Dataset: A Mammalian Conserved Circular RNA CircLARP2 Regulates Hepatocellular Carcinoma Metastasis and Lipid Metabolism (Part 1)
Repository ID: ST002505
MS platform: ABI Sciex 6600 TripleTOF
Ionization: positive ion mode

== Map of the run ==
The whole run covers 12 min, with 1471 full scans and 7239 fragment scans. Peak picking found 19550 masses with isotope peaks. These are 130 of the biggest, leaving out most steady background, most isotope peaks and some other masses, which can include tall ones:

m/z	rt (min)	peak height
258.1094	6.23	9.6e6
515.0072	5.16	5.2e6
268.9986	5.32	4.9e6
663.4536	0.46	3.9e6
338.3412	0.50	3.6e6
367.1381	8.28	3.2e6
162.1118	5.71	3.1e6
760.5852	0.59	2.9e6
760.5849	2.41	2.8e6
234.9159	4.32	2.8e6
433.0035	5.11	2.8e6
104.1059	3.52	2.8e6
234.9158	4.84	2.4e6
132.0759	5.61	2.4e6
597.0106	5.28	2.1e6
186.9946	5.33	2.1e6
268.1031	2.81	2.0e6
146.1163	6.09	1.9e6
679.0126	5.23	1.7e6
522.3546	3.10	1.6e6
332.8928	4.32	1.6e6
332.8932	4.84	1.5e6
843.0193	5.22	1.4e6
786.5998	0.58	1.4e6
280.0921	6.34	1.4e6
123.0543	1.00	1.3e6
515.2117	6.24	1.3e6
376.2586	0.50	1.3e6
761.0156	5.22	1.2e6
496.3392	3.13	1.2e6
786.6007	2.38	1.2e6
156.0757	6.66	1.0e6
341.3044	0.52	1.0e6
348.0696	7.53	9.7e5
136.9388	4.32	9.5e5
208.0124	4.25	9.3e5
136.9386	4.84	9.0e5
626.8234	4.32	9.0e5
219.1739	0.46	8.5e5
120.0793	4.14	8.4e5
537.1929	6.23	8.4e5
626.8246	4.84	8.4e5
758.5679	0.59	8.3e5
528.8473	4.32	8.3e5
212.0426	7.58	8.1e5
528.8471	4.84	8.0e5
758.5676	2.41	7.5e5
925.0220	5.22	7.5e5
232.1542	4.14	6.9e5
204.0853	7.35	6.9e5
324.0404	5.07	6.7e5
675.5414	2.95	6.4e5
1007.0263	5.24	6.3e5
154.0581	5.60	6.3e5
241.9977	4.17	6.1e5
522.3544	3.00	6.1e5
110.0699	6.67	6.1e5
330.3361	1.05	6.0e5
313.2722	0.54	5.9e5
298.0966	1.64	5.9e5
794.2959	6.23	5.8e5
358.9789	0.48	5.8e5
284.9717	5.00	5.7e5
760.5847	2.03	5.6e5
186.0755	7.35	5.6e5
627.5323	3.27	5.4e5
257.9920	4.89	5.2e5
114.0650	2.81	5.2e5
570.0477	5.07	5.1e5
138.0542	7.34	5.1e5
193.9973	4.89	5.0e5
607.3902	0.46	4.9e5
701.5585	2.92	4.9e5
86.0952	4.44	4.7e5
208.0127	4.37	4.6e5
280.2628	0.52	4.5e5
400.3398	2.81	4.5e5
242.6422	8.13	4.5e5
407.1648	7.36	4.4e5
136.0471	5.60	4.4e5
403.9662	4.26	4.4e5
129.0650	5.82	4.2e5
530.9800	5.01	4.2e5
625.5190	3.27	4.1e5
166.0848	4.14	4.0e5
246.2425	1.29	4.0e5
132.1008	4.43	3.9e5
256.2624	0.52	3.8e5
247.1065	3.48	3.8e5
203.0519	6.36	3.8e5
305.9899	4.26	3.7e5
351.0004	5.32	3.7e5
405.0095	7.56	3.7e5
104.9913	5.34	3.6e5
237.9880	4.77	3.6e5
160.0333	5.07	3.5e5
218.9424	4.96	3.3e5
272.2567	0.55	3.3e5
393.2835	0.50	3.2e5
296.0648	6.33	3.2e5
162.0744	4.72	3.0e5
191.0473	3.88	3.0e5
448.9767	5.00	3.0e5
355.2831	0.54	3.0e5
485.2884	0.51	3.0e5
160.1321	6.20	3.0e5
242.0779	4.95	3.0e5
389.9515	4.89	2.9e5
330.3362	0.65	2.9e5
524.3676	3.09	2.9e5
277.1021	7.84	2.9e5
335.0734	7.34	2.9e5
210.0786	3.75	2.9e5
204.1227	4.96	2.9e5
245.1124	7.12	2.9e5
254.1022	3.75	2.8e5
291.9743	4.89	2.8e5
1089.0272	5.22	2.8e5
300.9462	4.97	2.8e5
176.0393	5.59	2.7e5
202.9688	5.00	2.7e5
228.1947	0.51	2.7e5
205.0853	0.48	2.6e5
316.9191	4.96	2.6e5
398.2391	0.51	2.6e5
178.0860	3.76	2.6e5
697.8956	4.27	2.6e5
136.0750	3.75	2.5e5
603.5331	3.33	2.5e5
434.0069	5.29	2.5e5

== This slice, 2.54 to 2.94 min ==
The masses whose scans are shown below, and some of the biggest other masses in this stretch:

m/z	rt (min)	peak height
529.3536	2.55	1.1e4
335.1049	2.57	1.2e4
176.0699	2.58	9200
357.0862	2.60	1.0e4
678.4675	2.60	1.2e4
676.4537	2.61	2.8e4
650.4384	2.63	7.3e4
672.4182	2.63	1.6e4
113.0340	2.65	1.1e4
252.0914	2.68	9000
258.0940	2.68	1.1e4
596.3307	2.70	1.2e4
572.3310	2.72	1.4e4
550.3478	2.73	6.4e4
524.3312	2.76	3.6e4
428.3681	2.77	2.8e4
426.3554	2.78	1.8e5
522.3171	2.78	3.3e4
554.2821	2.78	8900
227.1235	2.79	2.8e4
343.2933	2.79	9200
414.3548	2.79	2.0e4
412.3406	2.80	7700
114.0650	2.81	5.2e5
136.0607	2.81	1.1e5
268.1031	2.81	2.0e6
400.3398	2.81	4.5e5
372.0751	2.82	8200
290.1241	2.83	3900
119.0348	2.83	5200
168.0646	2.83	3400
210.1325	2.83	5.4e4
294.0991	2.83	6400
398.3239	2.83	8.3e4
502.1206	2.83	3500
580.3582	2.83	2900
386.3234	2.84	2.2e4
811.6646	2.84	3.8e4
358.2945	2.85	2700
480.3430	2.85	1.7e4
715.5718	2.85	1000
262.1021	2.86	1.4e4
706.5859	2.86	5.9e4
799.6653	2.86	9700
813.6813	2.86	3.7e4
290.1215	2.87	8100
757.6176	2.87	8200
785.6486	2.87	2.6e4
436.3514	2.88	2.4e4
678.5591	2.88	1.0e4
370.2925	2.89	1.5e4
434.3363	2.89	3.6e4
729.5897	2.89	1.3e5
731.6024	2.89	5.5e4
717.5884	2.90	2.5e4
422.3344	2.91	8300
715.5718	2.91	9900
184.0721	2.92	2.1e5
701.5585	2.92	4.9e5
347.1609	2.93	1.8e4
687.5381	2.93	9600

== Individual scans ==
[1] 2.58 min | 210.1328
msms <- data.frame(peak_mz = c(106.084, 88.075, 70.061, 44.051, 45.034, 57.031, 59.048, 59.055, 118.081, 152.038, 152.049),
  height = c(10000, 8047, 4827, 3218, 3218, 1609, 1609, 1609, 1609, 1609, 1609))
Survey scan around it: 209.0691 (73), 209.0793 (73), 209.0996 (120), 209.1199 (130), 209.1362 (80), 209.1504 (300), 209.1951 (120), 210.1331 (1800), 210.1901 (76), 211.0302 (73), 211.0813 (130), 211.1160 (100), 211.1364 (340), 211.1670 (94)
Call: Composition C8H20NO5+; not identified further. Some main peaks are unassigned, so the spectrum may be mixed.

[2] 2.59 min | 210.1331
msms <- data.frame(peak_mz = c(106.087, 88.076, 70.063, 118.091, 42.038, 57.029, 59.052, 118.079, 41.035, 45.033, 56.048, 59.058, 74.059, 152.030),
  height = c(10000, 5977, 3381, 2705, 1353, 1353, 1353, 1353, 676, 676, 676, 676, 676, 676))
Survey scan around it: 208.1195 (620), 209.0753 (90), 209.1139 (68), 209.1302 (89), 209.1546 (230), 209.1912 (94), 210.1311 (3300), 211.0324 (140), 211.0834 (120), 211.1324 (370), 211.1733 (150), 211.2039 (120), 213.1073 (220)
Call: Tentatively bis-tris, OCCN(CCO)C(CO)(CO)CO or a related isomer (C8H19NO5, [M+H]+). Confidence 0.58.
Possible structures for C8H19NO5 [M+H]+ (probability): 43% bis-tris, OCCN(CCO)C(CO)(CO)CO | 3% OCCN(CCO)CC(O)C(O)CO (in silico) | 54% something else
Peak assignments: 106.087 = C4H12NO2+ | 88.076 = C4H10NO+ | 74.059 = C3H8NO+ | 45.033 = C2H5O+

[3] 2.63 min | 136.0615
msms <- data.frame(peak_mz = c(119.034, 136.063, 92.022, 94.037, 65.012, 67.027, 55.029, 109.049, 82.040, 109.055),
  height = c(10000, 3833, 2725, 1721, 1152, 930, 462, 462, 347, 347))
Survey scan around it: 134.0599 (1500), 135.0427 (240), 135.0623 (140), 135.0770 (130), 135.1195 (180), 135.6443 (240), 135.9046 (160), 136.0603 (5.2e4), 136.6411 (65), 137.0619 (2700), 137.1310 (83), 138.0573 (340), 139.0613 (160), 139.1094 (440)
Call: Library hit: Adenine; C5H5N5; [M+H]+; Nc1ncnc2[nH]cnc12.
Peak assignments: 136.063 = C5H6N5+ precursor | 119.034 = C5H3N4+ | 109.049 = C4H5N4+ | 82.040 = C3H4N3+ | 55.029 = C2H3N2+

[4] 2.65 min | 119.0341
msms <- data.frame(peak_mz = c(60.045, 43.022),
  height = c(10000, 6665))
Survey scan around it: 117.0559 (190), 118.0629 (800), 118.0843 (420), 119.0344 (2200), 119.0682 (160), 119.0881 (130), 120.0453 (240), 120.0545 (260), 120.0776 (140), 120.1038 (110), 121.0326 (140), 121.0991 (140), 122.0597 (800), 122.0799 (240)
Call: Appears at about the same time as scan 3, and the two masses fit one molecule, C5H5N5, as [M+H]+ there and [M+H-NH3]+ here. The ion is then C5H3N4+.

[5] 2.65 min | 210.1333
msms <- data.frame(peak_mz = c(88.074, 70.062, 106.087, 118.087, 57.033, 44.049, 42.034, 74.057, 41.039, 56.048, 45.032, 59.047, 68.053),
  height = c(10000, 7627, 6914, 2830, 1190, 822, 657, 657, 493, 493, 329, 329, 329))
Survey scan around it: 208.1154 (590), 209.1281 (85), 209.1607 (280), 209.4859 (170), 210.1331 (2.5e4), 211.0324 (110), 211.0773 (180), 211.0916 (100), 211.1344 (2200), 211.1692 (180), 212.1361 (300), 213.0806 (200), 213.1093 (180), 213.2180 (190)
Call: Ion formula probably C8H20NO5+. This scan alone may not settle the call.

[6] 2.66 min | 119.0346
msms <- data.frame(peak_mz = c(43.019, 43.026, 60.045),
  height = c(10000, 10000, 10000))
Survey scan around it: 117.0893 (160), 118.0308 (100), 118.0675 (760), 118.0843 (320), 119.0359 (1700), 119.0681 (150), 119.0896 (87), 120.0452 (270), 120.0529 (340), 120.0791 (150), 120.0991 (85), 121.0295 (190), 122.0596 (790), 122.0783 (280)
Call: Comes out with scan 3, and together they fit one molecule, C5H5N5, as [M+H]+ there and [M+H-NH3]+ here. The ion is then C5H3N4+.

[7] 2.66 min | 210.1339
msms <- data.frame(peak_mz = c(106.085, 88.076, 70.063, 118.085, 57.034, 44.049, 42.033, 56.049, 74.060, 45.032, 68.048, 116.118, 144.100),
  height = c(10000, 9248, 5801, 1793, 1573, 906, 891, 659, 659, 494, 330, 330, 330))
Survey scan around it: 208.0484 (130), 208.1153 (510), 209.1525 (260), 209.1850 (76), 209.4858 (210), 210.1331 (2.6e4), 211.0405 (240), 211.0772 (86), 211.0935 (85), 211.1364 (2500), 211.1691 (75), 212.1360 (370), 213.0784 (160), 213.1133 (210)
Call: [M+H]+ of C8H19NO5, probably bis-tris, OCCN(CCO)C(CO)(CO)CO. Confidence 0.76.
Possible structures for C8H19NO5 [M+H]+ (probability): 76% bis-tris, OCCN(CCO)C(CO)(CO)CO | 24% something else
Peak assignments: 118.085 = C5H12NO2+ | 106.085 = C4H12NO2+ | 88.076 = C4H10NO+ | 74.060 = C3H8NO+ | 57.034 = C3H5O+ | 56.049 = C3H6N+ | 45.032 = C2H5O+ | 44.049 = C2H6N+ | 42.033 = C2H4N+

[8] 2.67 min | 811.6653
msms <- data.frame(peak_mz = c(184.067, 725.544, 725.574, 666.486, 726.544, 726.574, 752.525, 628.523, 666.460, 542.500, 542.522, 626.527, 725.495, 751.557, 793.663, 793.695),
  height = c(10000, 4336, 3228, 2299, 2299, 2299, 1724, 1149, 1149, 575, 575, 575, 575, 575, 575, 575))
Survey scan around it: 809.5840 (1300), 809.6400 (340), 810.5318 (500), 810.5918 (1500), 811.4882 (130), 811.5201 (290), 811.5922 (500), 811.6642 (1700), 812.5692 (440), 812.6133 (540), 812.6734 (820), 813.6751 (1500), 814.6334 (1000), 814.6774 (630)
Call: Ion formula probably C47H92N2O6P+. Another ion of the same compound would help confirm this.

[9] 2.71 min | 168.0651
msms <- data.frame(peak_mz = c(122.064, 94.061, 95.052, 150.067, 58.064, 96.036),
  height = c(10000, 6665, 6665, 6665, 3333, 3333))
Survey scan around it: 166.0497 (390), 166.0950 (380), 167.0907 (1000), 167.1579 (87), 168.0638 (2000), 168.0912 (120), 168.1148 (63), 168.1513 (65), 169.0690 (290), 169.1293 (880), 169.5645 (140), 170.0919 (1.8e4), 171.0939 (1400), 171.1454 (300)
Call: Ion formula probably C8H10NO3+. Some main peaks are unassigned, so the spectrum may be mixed.

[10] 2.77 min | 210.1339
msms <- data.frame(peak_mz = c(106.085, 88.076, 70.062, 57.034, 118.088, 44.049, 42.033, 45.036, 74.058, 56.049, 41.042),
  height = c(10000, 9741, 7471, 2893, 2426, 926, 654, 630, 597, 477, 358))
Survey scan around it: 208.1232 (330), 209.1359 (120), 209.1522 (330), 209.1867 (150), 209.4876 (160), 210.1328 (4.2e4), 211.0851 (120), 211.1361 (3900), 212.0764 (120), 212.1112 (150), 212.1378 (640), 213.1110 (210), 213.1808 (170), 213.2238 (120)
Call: [M+H]+ of C8H19NO5, probably bis-tris, OCCN(CCO)C(CO)(CO)CO. Confidence 0.76. Class: Organonitrogen compounds.
Possible structures for C8H19NO5 [M+H]+ (probability): 76% bis-tris, OCCN(CCO)C(CO)(CO)CO | 24% something else
Peak assignments: 106.085 = C4H12NO2+ | 88.076 = C4H10NO+ | 57.034 = C3H5O+ | 56.049 = C3H6N+ | 44.049 = C2H6N+ | 42.033 = C2H4N+

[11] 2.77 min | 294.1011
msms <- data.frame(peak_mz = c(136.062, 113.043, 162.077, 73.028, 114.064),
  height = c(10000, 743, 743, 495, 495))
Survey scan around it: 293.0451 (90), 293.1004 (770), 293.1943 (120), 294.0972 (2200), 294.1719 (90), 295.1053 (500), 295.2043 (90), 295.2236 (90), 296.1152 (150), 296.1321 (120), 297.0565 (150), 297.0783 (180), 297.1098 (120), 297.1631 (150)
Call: No confident match or formula.

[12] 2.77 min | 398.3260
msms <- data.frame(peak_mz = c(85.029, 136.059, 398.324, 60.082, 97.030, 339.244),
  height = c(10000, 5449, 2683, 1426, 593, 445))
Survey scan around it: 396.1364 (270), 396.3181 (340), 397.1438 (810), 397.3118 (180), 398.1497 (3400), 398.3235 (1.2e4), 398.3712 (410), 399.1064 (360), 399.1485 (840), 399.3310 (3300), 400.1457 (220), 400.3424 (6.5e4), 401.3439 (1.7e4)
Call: Composition C23H44NO4+; not identified further. Confidence 1.00.
Peak assignments: 398.324 = C23H44NO4+ precursor | 136.059 = C4H10NO4+ | 85.029 = C4H5O2+ | 60.082 = C3H10N+

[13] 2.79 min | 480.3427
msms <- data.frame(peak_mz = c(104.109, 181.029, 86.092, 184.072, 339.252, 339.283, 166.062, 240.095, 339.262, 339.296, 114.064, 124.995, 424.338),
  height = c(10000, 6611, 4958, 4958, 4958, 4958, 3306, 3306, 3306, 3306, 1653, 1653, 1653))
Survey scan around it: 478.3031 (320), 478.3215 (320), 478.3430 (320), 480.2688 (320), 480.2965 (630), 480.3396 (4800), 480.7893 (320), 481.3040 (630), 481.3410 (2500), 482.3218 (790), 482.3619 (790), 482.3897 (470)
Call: Composition C24H51NO6P+; not identified further.

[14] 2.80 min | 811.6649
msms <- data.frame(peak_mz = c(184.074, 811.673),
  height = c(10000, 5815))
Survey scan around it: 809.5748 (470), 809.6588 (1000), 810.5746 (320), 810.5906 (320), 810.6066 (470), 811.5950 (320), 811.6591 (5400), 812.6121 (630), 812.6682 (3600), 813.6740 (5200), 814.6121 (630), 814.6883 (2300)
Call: SM 42:3;O2, C47H91N2O6P, [M+H]+; sphingomyelin by its class-specific fragments. Only the total of carbons and double bonds is known.

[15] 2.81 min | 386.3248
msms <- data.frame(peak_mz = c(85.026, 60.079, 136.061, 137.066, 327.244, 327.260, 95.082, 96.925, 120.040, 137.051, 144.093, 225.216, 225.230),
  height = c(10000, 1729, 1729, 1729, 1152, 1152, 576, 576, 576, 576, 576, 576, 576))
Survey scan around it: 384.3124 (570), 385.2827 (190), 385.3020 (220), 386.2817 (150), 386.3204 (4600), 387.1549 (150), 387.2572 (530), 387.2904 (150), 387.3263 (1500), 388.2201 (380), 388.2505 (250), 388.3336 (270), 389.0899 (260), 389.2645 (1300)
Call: Ion formula probably C22H44NO4+. This scan alone may not settle the call. Some main peaks are unassigned, so the spectrum may be mixed.

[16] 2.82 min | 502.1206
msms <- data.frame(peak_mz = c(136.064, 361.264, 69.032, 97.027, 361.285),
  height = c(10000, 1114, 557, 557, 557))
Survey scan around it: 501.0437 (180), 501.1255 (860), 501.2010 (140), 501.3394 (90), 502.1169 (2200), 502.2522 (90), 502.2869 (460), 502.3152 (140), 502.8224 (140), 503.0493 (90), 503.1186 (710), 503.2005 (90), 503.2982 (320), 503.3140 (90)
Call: Tentative formulas, best first: C31H21NO4P+ 0.49.

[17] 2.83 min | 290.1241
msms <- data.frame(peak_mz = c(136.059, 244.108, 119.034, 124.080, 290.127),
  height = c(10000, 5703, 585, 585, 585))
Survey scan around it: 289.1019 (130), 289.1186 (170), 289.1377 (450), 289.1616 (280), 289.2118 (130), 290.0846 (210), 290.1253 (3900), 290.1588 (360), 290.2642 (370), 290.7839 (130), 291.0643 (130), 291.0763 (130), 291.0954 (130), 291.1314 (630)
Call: Ion formula probably C12H20NO7+. This scan alone may not settle the call. Confidence 0.69.
Peak assignments: 290.127 = C12H20NO7+ precursor | 136.059 = C4H10NO4+ | 119.034 = C4H7O4+

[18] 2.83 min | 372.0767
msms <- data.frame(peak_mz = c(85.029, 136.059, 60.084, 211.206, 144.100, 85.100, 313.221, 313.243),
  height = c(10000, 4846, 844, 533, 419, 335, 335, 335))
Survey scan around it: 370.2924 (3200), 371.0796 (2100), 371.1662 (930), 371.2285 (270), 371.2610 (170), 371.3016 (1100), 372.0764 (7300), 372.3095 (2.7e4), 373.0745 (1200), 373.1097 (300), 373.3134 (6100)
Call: Low-mass fragments fit 85.029 C4H5O2+. Tentative formulas, best first: C12H22NO8S2+ 0.09. The spectrum may be mixed.

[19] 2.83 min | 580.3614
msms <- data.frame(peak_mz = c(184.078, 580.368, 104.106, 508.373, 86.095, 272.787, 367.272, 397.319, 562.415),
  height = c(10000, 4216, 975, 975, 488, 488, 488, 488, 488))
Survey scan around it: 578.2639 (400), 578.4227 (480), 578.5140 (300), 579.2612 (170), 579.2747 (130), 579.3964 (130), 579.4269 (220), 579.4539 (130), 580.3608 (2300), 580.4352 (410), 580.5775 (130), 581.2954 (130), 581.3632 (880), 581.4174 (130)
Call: Ion formula probably C28H55NO9P+. The call may need more than this one scan. Some main peaks are unassigned, so the spectrum may be mixed.

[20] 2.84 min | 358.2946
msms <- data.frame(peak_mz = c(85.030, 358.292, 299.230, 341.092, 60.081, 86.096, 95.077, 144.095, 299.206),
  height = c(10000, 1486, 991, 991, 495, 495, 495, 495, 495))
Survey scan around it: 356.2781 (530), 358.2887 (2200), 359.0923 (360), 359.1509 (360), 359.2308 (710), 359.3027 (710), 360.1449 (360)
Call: Composition C20H40NO4+; not identified further. This scan alone may not settle the call. Some main peaks are unassigned, so the spectrum may be mixed.

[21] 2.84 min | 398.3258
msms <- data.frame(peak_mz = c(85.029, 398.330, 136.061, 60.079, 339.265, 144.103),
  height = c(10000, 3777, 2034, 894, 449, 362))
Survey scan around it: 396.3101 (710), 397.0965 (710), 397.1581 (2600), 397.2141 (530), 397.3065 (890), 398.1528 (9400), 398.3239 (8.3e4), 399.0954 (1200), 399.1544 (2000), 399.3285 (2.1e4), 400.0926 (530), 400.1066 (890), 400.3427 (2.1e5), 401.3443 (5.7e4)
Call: Ion formula probably C23H44NO4+. Confidence 0.80.
Peak assignments: 398.330 = C23H44NO4+ precursor | 136.061 = C4H10NO4+ | 85.029 = C4H5O2+

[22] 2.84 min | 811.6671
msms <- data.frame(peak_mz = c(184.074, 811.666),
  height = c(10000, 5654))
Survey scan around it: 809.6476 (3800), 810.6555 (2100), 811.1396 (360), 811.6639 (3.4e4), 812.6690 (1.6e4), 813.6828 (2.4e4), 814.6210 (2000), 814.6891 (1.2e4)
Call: Likely formula C47H91N2O6P ([M+H]+, ion C47H92N2O6P+). Confidence 0.81.

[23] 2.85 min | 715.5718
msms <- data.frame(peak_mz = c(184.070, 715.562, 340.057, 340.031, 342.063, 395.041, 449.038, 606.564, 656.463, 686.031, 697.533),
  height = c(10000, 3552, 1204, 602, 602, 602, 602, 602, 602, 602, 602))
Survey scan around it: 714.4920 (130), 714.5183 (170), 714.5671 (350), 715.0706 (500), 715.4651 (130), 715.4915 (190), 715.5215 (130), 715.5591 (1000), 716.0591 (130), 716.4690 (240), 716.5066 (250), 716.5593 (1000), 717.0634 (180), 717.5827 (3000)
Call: Ion formula probably C40H80N2O6P+.

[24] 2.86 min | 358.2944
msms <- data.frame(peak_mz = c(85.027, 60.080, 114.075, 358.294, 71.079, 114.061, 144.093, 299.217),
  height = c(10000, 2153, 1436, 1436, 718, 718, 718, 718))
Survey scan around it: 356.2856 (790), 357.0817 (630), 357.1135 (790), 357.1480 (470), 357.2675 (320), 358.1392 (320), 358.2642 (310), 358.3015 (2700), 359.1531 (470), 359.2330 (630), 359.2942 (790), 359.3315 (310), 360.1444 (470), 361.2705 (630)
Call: Composition C20H40NO4+; not identified further. Confidence 1.00.
Peak assignments: 358.294 = C20H40NO4+ precursor | 85.027 = C4H5O2+ | 60.080 = C3H10N+

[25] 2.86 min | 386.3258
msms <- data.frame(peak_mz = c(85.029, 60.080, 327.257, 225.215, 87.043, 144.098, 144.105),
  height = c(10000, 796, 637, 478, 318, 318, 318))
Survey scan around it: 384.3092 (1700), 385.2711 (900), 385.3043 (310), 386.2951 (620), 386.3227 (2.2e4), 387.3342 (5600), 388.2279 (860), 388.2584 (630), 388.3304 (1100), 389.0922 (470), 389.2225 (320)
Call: Ion formula probably C22H44NO4+. This scan alone may not settle the call. Confidence 0.88.
Peak assignments: 85.029 = C4H5O2+ | 60.080 = C3H10N+

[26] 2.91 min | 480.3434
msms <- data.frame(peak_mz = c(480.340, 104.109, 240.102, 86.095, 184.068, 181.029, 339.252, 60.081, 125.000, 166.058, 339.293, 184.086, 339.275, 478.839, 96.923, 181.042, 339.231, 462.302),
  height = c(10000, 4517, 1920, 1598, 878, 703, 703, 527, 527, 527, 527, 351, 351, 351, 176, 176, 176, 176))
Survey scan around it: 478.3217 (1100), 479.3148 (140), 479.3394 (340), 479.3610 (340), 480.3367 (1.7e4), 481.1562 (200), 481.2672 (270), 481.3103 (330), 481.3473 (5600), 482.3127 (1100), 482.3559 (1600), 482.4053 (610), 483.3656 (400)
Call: Composition C24H51NO6P+; not identified further. This scan alone may not settle the call.

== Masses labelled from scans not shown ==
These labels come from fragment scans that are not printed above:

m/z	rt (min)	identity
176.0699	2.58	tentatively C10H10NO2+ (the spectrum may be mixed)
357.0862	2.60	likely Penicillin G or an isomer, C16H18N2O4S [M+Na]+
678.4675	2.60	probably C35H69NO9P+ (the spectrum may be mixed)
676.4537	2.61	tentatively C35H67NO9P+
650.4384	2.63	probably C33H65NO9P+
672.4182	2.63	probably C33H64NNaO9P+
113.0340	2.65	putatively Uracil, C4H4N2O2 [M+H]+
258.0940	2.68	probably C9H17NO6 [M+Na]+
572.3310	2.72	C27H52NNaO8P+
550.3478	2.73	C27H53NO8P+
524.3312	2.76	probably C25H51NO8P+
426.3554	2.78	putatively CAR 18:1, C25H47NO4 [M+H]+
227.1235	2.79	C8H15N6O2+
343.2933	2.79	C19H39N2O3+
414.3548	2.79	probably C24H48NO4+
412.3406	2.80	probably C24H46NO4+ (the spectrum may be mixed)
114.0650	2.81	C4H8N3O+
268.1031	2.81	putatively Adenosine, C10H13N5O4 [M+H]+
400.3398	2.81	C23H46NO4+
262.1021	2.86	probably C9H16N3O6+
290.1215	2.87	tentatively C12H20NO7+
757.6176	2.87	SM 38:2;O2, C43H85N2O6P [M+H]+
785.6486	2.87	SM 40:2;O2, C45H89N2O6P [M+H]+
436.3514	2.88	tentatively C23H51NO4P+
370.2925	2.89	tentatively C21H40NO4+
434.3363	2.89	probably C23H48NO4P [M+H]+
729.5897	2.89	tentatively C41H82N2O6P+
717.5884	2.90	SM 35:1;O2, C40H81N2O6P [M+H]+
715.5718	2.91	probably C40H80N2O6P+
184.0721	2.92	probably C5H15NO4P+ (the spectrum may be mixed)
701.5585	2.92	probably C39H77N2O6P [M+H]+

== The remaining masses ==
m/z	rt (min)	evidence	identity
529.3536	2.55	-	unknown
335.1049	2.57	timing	probably [M+H]+ of the molecule that gives 357.0862 (likely Penicillin G or an isomer)
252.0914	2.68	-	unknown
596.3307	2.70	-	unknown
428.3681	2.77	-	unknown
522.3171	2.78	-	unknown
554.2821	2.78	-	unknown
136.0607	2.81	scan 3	putatively Adenine, C5H5N5 [M+H]+
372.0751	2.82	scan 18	unknown
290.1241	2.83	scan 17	tentatively C12H20NO7+
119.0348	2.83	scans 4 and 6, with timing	probably [M+H-NH3]+ of the molecule that gives 136.0607 (putatively Adenine)
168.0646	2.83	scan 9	tentatively C8H10NO3+ (the spectrum may be mixed)
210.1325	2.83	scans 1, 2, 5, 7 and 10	likely bis-tris, C8H19NO5 [M+H]+, usually a lab contaminant
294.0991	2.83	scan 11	unknown
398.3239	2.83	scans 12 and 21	C23H44NO4+
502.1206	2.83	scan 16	unknown
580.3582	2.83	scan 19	tentatively C28H55NO9P+ (the spectrum may be mixed)
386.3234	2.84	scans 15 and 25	tentatively C22H44NO4+ (the spectrum may be mixed)
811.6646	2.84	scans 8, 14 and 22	SM 42:3;O2, C47H91N2O6P [M+H]+
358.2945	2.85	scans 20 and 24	probably C20H40NO4+ (the spectrum may be mixed)
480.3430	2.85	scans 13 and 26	probably C24H51NO6P+
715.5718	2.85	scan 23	tentatively C40H80N2O6P+
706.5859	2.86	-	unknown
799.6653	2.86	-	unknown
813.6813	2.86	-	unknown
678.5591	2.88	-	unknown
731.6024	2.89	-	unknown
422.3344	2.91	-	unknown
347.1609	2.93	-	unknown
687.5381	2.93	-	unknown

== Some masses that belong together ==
- At 2.60 min, 2 masses probably come from one molecule, likely Penicillin G or an isomer (C16H18N2O4S): 357.0862 [M+Na]+ and 335.1049 [M+H]+.
- At 2.81 min, 2 masses probably come from one molecule, putatively Adenine (C5H5N5): 136.0607 [M+H]+ and 119.0348 [M+H-NH3]+.